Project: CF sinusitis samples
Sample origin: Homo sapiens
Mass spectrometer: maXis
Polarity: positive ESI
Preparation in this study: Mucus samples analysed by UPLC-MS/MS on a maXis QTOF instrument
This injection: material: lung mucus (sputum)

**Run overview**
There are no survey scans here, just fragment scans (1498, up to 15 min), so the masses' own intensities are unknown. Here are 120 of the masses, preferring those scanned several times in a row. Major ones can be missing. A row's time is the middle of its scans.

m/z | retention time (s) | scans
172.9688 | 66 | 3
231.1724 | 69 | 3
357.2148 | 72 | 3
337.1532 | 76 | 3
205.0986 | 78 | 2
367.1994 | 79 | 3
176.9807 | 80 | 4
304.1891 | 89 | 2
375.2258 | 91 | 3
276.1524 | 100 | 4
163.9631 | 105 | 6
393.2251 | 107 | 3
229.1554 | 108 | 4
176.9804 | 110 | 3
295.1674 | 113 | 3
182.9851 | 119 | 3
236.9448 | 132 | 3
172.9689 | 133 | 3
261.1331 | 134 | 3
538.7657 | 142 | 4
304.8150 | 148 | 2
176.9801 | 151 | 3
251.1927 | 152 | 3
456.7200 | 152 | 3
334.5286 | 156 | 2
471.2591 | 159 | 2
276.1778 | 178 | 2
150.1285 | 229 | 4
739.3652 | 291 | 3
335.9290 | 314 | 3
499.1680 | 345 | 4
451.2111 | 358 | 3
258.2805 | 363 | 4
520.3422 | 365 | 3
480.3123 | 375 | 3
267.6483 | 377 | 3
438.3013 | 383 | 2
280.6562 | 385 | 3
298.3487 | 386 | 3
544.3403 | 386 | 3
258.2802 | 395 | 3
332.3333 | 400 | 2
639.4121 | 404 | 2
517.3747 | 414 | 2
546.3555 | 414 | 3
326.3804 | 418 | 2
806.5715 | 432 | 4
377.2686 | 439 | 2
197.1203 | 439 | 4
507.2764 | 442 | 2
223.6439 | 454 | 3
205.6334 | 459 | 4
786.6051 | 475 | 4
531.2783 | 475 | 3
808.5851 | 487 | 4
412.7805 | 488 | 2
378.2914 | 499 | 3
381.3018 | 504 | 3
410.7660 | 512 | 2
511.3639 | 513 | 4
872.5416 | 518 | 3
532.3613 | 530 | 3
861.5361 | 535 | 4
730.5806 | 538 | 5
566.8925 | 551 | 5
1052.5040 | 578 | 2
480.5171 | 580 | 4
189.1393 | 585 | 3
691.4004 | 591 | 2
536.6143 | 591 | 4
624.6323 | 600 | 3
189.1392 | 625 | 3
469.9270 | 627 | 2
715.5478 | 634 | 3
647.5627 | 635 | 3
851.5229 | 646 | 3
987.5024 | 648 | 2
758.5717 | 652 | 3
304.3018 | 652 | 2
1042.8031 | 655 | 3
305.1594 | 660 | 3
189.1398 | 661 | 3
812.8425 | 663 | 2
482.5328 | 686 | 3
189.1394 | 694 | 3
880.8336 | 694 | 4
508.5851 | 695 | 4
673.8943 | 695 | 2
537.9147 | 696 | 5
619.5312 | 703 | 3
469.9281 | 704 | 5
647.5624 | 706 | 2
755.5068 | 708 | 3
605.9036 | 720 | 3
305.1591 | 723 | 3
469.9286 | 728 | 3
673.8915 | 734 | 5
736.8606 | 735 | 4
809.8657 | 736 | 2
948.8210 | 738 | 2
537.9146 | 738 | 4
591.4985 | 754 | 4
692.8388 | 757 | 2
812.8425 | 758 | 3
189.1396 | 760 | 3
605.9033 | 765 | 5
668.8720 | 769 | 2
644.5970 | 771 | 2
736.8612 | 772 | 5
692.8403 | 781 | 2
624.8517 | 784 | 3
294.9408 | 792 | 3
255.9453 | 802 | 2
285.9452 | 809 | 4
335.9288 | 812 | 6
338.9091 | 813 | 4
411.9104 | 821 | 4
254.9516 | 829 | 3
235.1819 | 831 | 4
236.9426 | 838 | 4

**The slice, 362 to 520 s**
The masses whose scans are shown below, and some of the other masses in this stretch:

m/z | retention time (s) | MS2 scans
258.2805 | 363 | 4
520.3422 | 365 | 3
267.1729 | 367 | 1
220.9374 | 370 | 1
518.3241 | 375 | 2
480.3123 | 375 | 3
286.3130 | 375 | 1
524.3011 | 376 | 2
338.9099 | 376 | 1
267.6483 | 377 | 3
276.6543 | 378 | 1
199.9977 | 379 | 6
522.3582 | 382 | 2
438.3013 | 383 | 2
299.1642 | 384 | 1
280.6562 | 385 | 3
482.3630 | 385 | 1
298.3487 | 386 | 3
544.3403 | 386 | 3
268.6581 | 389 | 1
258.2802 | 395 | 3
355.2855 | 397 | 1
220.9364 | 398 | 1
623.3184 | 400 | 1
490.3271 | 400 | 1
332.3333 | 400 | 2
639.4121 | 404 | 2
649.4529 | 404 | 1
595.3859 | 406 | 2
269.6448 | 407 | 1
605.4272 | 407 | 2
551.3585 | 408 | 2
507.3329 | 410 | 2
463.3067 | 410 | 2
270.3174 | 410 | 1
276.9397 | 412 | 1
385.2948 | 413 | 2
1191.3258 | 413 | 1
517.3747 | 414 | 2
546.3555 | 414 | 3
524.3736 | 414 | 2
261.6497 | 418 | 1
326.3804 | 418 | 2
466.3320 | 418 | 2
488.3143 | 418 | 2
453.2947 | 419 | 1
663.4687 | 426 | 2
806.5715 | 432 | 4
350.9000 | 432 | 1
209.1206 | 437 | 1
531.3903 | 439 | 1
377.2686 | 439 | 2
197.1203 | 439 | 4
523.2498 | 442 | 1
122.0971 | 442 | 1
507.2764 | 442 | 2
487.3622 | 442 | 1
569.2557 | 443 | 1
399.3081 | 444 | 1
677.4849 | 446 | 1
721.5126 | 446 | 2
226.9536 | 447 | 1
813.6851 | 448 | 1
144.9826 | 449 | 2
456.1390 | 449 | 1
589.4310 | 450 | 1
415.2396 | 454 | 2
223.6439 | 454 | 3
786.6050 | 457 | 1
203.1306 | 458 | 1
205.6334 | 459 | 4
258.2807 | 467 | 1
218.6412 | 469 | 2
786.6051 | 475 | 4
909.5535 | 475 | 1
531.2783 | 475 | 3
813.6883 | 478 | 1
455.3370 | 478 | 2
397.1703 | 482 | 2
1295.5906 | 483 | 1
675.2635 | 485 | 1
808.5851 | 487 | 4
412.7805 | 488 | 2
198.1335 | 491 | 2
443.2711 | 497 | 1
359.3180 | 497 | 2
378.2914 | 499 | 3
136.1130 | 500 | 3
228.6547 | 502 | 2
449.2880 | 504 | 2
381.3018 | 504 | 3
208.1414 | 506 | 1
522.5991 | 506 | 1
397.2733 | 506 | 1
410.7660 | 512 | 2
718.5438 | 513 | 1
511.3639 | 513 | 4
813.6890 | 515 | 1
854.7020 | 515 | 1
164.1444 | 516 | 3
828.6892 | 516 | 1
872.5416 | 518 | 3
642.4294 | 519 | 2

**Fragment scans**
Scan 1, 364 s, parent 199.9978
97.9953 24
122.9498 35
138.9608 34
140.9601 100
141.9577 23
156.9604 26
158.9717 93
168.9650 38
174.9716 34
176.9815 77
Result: Likely inorganic or metal-containing ion. Confidence 0.65.

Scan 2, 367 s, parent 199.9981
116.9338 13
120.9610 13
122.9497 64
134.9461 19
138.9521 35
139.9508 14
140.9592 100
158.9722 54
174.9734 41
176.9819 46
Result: Likely inorganic or metal-containing ion. Confidence 0.65.

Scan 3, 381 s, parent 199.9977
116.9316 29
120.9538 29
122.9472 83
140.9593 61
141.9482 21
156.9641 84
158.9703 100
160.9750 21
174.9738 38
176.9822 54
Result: Likely inorganic or metal-containing ion. Confidence 0.80.

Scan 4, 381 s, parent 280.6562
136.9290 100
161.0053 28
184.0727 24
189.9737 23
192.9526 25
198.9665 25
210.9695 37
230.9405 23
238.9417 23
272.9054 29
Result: Likely inorganic or metal-containing ion. Confidence 0.65.

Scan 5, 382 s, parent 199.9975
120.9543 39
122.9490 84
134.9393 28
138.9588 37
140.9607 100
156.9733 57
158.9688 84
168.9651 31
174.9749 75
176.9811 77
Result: Likely inorganic or metal-containing ion. A better scan would help confirm this. Confidence 0.78.

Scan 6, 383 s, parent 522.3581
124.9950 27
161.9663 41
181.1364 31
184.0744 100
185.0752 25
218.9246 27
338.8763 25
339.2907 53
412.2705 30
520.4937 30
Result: Lipid: LPC 18:1 (C26H52NO7P, [M+H]+). Double-bond position and branching are not determined.
Peak assignments: 184.0744 = C5H15NO4P+; 339.2907 = C21H39O3+

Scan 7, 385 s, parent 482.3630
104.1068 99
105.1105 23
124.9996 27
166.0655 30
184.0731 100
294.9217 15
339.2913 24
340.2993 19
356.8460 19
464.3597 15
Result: Best ion formula, uncertain: C24H53NO6P+. Another ion of the same compound would help confirm this.

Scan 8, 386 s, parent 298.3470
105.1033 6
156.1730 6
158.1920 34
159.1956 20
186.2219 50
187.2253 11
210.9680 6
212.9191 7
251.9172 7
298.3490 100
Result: No confident match or formula.

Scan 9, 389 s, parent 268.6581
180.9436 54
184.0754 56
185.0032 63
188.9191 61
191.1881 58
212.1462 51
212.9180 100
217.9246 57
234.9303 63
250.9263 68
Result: Likely inorganic or metal-containing ion. Confidence 0.65.

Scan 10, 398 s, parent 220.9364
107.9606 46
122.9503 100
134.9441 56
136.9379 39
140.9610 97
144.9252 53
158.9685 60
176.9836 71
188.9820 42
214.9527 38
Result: Likely inorganic or metal-containing ion. Confidence 0.65.

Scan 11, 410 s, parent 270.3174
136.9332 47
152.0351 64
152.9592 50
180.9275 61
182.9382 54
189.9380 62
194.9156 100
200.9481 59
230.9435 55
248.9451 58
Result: Best ion formula, uncertain: C18H40N+. Much of the strong signal is not assigned to this ion.

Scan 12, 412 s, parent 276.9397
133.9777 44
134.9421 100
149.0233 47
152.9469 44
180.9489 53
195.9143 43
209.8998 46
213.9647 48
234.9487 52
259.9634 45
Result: Likely inorganic or metal-containing ion. Confidence 0.65.

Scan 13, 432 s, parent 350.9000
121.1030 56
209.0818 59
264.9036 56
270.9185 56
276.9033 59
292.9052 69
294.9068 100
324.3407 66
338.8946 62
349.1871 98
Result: Likely inorganic or metal-containing ion. Confidence 0.65.

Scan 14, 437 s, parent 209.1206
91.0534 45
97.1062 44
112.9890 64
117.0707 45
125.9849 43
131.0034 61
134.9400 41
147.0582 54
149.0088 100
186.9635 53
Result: No annotation.

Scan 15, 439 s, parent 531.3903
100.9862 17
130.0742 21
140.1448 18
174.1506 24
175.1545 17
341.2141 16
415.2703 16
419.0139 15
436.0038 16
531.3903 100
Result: Unknown.

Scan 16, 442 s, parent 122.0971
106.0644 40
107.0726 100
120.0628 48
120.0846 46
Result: Ion C8H12N+, likely [M+H]+ of C8H11N; structure open.

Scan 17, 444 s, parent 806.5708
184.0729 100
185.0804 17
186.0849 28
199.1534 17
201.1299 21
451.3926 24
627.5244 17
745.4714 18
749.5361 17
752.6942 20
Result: Lipid: PC 38:6 (C46H80NO8P, [M+H]+).
Peak assignments: 451.3926 = C25H56O4P+; 749.5361 = C43H76NO7P+•

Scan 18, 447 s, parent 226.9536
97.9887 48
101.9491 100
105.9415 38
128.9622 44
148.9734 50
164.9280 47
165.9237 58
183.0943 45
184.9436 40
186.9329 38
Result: Likely salt cluster ion. Confidence 0.65.

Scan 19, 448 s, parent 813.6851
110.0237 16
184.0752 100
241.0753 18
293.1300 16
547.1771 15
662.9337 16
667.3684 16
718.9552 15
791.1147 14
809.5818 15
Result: No confident match or formula.

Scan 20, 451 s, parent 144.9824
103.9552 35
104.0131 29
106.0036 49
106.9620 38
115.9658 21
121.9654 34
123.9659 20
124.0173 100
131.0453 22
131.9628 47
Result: Best ion formula, uncertain: C2H7ClO3P+. A better scan would help confirm this. Much of the strong signal is not assigned to this ion.

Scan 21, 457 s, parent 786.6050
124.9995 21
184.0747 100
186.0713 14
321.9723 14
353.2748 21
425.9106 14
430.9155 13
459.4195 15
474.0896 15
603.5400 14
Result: PC 36:2, C44H84NO8P, [M+H]+; phosphatidylcholine by its class-specific fragments.
Peak assignments: 124.9995 = C2H6O4P+; 184.0747 = C5H15NO4P+; 353.2748 = C24H35NO+•; 459.4195 = C31H55O2+

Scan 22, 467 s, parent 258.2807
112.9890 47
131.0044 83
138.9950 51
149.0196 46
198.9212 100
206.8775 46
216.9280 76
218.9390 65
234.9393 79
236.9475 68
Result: Best ion formula, uncertain: C16H36NO+. Much of the strong signal is not assigned to this ion.

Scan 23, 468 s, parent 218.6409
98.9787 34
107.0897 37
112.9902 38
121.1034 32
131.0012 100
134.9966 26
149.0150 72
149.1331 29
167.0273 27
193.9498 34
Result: Unknown.

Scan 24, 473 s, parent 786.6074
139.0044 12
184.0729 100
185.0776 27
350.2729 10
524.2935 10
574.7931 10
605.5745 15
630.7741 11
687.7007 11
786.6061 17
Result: PC 36:2, C44H84NO8P, [M+H]+; phosphatidylcholine by its class-specific fragments.

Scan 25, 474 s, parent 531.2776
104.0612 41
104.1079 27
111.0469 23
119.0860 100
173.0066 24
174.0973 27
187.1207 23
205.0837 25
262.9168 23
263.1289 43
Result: Unknown.

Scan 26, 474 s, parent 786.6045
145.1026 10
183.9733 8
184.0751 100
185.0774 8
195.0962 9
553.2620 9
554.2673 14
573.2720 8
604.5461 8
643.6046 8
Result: Fragments are those of a phosphatidylcholine. Mass fits PC 36:2, C44H84NO8P, as [M+H]+.
Peak assignments: 145.1026 = C11H13+; 184.0751 = C5H15NO4P+; 643.6046 = C43H79O3+

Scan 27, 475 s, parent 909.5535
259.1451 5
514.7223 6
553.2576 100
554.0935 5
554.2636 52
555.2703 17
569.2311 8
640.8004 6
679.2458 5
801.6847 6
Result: Best ion formula, uncertain: C47H83NaO13P+. Confidence 0.57.
Peak assignments: 259.1451 = C11H25NaO3P+; 554.2636 = C26H44NaO9P+•; 555.2703 = C26H45NaO9P+

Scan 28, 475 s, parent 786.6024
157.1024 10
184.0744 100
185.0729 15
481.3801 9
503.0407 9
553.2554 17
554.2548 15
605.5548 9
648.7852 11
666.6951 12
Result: PC 36:2, C44H84NO8P, [M+H]+; phosphatidylcholine by its class-specific fragments.
Peak assignments: 157.1024 = C12H13+; 184.0744 = C5H15NO4P+; 605.5548 = C39H73O4+

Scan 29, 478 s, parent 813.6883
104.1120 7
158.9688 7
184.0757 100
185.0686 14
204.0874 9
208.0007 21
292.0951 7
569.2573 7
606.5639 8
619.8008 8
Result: Fragments are those of a sphingomyelin. Mass fits SM 42:2;O2, C47H93N2O6P, as [M+H]+.
Peak assignments: 184.0757 = C12H10NO+; 185.0686 = C4H14N2O4P+; 208.0007 = C5H7NO6P+; 292.0951 = C11H19NO6P+

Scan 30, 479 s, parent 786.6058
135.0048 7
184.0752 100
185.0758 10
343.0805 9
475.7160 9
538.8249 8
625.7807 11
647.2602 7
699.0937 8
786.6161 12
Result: Level 3: PC 36:2 | C44H84NO8P | [M+H]+. Sum composition; the individual chains are not resolved.
Peak assignments: 184.0752 = C5H15NO4P+

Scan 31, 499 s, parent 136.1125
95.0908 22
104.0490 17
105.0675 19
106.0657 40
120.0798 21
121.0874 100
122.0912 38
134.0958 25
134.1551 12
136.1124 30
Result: The ion is C9H14N+. A better scan would help confirm this.

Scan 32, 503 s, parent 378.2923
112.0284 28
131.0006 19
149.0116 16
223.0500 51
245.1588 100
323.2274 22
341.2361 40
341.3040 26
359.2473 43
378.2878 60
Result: Not annotated.

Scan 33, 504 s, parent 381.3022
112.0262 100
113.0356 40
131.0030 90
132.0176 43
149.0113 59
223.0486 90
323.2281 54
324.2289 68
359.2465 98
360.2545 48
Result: Best ion formula, uncertain: C21H42NaO4+. Another ion of the same compound would help confirm this. Much of the strong signal is not assigned to this ion.

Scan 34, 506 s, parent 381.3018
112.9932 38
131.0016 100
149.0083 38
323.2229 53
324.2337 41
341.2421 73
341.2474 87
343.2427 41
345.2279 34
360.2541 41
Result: Best ion formula, uncertain: C21H42NaO4+. Another ion of the same compound would help confirm this. Much of the strong signal is not assigned to this ion.

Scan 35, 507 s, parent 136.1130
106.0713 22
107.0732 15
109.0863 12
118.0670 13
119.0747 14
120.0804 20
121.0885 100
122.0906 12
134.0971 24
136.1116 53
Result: The ion is C9H14N+. A better scan would help confirm this. Confidence 0.98.
Peak assignments: 107.0732 = C7H9N+•; 120.0804 = C8H10N+ (CH4 lost); 121.0885 = C8H11N+•; 136.1116 = precursor

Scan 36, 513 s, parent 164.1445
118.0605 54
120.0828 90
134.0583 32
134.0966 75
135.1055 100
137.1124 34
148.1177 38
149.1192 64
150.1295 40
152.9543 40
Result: Ion C11H18N+, likely [M+H]+ of C11H17N; structure open. Much of the strong signal is not assigned to this ion.

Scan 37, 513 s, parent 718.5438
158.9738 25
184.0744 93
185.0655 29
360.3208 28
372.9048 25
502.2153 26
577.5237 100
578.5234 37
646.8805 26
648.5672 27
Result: The ion is C39H77NO8P+. Much of the strong signal is not assigned to this ion.

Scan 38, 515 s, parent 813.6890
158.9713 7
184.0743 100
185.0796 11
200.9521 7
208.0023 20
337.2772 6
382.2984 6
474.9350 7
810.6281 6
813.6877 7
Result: Level 3: SM 42:2;O2 | C47H93N2O6P | [M+H]+. Only the total of carbons and double bonds is known.
Peak assignments: 184.0743 = C5H15NO4P+; 208.0023 = C5H7NO6P+; 813.6877 = precursor

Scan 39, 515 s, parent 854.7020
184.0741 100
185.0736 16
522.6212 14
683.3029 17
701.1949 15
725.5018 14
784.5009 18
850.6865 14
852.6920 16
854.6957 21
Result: Level 3: PC O-42:3 | C50H96NO7P | [M+H]+.
Peak assignments: 184.0741 = C5H15NO4P+

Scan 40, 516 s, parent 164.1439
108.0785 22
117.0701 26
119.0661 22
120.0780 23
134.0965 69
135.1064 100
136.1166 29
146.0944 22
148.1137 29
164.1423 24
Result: The ion is C11H18N+. A better scan would help confirm this. Much of the strong signal is not assigned to this ion.

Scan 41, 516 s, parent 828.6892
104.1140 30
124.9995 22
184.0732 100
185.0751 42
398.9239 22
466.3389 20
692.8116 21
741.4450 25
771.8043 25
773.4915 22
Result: ether phosphatidylcholine; PC O-40:2; C48H94NO7P; [M+H]+.
Peak assignments: 124.9995 = C2H6O4P+

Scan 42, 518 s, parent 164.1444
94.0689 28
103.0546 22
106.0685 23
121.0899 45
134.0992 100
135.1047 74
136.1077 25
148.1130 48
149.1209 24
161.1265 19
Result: The ion is C11H18N+. A better scan would help confirm this. Much of the strong signal is not assigned to this ion.

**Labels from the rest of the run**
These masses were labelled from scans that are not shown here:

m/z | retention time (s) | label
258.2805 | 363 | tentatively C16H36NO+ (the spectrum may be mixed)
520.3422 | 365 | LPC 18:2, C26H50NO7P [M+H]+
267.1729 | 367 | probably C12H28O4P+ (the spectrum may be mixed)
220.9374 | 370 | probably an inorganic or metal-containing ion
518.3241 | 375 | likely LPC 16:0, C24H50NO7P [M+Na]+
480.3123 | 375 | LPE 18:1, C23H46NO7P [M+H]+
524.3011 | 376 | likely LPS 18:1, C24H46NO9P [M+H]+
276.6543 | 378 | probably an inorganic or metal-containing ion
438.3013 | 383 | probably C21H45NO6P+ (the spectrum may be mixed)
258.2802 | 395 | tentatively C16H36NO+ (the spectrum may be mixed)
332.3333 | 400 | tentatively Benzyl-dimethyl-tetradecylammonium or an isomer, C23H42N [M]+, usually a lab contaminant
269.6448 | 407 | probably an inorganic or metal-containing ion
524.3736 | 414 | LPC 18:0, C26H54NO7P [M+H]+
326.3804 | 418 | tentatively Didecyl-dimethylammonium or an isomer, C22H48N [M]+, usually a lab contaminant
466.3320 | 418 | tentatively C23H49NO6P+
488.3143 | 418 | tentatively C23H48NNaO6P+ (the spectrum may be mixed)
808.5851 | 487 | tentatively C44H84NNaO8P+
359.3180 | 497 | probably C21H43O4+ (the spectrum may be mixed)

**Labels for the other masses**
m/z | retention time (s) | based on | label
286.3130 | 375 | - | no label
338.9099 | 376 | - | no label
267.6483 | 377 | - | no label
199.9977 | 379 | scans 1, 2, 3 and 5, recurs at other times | probably an inorganic or metal-containing ion (perhaps background, or a peak's tail)
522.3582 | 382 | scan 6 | LPC 18:1, C26H52NO7P [M+H]+
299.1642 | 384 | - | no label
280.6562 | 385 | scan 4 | probably an inorganic or metal-containing ion
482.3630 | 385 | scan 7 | tentatively C24H53NO6P+
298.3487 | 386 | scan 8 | no label
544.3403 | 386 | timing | probably [M+Na]+ of the molecule that gives 522.3582 (LPC 18:1)
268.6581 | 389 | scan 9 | probably an inorganic or metal-containing ion
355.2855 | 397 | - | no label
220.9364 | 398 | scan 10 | probably an inorganic or metal-containing ion
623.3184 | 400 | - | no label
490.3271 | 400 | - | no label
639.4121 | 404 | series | probably a PEG-type polymer or detergent, one of a series 44.026 Da apart in neutral mass
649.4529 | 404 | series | probably a PEG-type polymer or detergent, one of a series 44.026 Da apart in neutral mass
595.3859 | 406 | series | probably a PEG-type polymer or detergent, one of a series 44.026 Da apart in neutral mass
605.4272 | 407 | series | probably a PEG-type polymer or detergent, one of a series 44.026 Da apart in neutral mass
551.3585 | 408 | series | probably a PEG-type polymer or detergent, one of a series 44.026 Da apart in neutral mass
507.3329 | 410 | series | probably a PEG-type polymer or detergent, one of a series 44.026 Da apart in neutral mass
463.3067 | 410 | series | probably a PEG-type polymer or detergent, one of a series 44.026 Da apart in neutral mass
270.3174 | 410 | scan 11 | tentatively C18H40N+ (the spectrum may be mixed)
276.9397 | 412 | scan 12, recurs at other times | probably an inorganic or metal-containing ion (perhaps background, or a peak's tail)
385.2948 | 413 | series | probably a PEG-type polymer or detergent, one of a series 44.026 Da apart in neutral mass
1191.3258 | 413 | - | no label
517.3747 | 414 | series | probably a PEG-type polymer or detergent, one of a series 44.026 Da apart in neutral mass
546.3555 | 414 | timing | probably [M+Na]+ of the molecule that gives 524.3736 (LPC 18:0)
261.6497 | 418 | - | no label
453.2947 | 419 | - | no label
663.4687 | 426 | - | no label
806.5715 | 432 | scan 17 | PC 38:6, C46H80NO8P [M+H]+
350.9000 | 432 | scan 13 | probably an inorganic or metal-containing ion
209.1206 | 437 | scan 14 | no label
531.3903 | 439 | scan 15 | no label
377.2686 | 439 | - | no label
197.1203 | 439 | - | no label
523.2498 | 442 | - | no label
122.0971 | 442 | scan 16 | probably C8H11N [M+H]+
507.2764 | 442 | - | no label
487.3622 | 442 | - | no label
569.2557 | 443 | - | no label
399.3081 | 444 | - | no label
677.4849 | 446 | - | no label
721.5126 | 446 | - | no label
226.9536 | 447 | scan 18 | probably a salt cluster ion
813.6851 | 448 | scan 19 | no label
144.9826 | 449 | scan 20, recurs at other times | tentatively C2H7ClO3P+ (the spectrum may be mixed) (perhaps background, or a peak's tail)
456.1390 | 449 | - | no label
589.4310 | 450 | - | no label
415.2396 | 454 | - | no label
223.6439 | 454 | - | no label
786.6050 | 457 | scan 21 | PC 36:2, C44H84NO8P [M+H]+
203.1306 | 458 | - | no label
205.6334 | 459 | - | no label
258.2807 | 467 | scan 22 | tentatively C16H36NO+ (the spectrum may be mixed)
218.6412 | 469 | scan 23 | no label
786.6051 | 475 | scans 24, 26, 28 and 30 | PC 36:2, C44H84NO8P [M+H]+
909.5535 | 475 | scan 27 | tentatively C47H83NaO13P+
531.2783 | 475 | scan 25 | no label
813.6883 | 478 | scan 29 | SM 42:2;O2, C47H93N2O6P [M+H]+
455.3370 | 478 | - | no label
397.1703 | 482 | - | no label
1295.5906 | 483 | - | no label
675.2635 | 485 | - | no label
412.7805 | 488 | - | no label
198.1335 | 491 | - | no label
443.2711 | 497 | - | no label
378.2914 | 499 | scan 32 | no label
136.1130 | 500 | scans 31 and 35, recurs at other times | probably C9H14N+ (perhaps background, or a peak's tail)
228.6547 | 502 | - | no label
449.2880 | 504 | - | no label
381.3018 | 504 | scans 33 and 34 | tentatively C21H42NaO4+ (the spectrum may be mixed)
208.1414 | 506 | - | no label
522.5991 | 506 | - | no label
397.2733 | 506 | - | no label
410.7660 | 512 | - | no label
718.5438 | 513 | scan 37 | probably C39H77NO8P+ (the spectrum may be mixed)
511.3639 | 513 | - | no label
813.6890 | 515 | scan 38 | SM 42:2;O2, C47H93N2O6P [M+H]+
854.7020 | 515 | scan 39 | PC O-42:3, C50H96NO7P [M+H]+
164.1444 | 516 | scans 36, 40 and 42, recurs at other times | probably C11H17N [M+H]+ (the spectrum may be mixed) (perhaps background, or a peak's tail)
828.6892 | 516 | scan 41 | PC O-40:2, C48H94NO7P [M+H]+
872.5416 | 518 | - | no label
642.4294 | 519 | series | probably a PEG-type polymer or detergent, one of a series 44.026 Da apart in neutral mass

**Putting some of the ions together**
- At 382 s, 2 masses probably come from one molecule, LPC 18:1 (C26H52NO7P): 522.3582 [M+H]+ and 544.3403 [M+Na]+.
- At 414 s, 2 masses probably come from one molecule, LPC 18:0 (C26H54NO7P): 524.3736 [M+H]+ and 546.3555 [M+Na]+.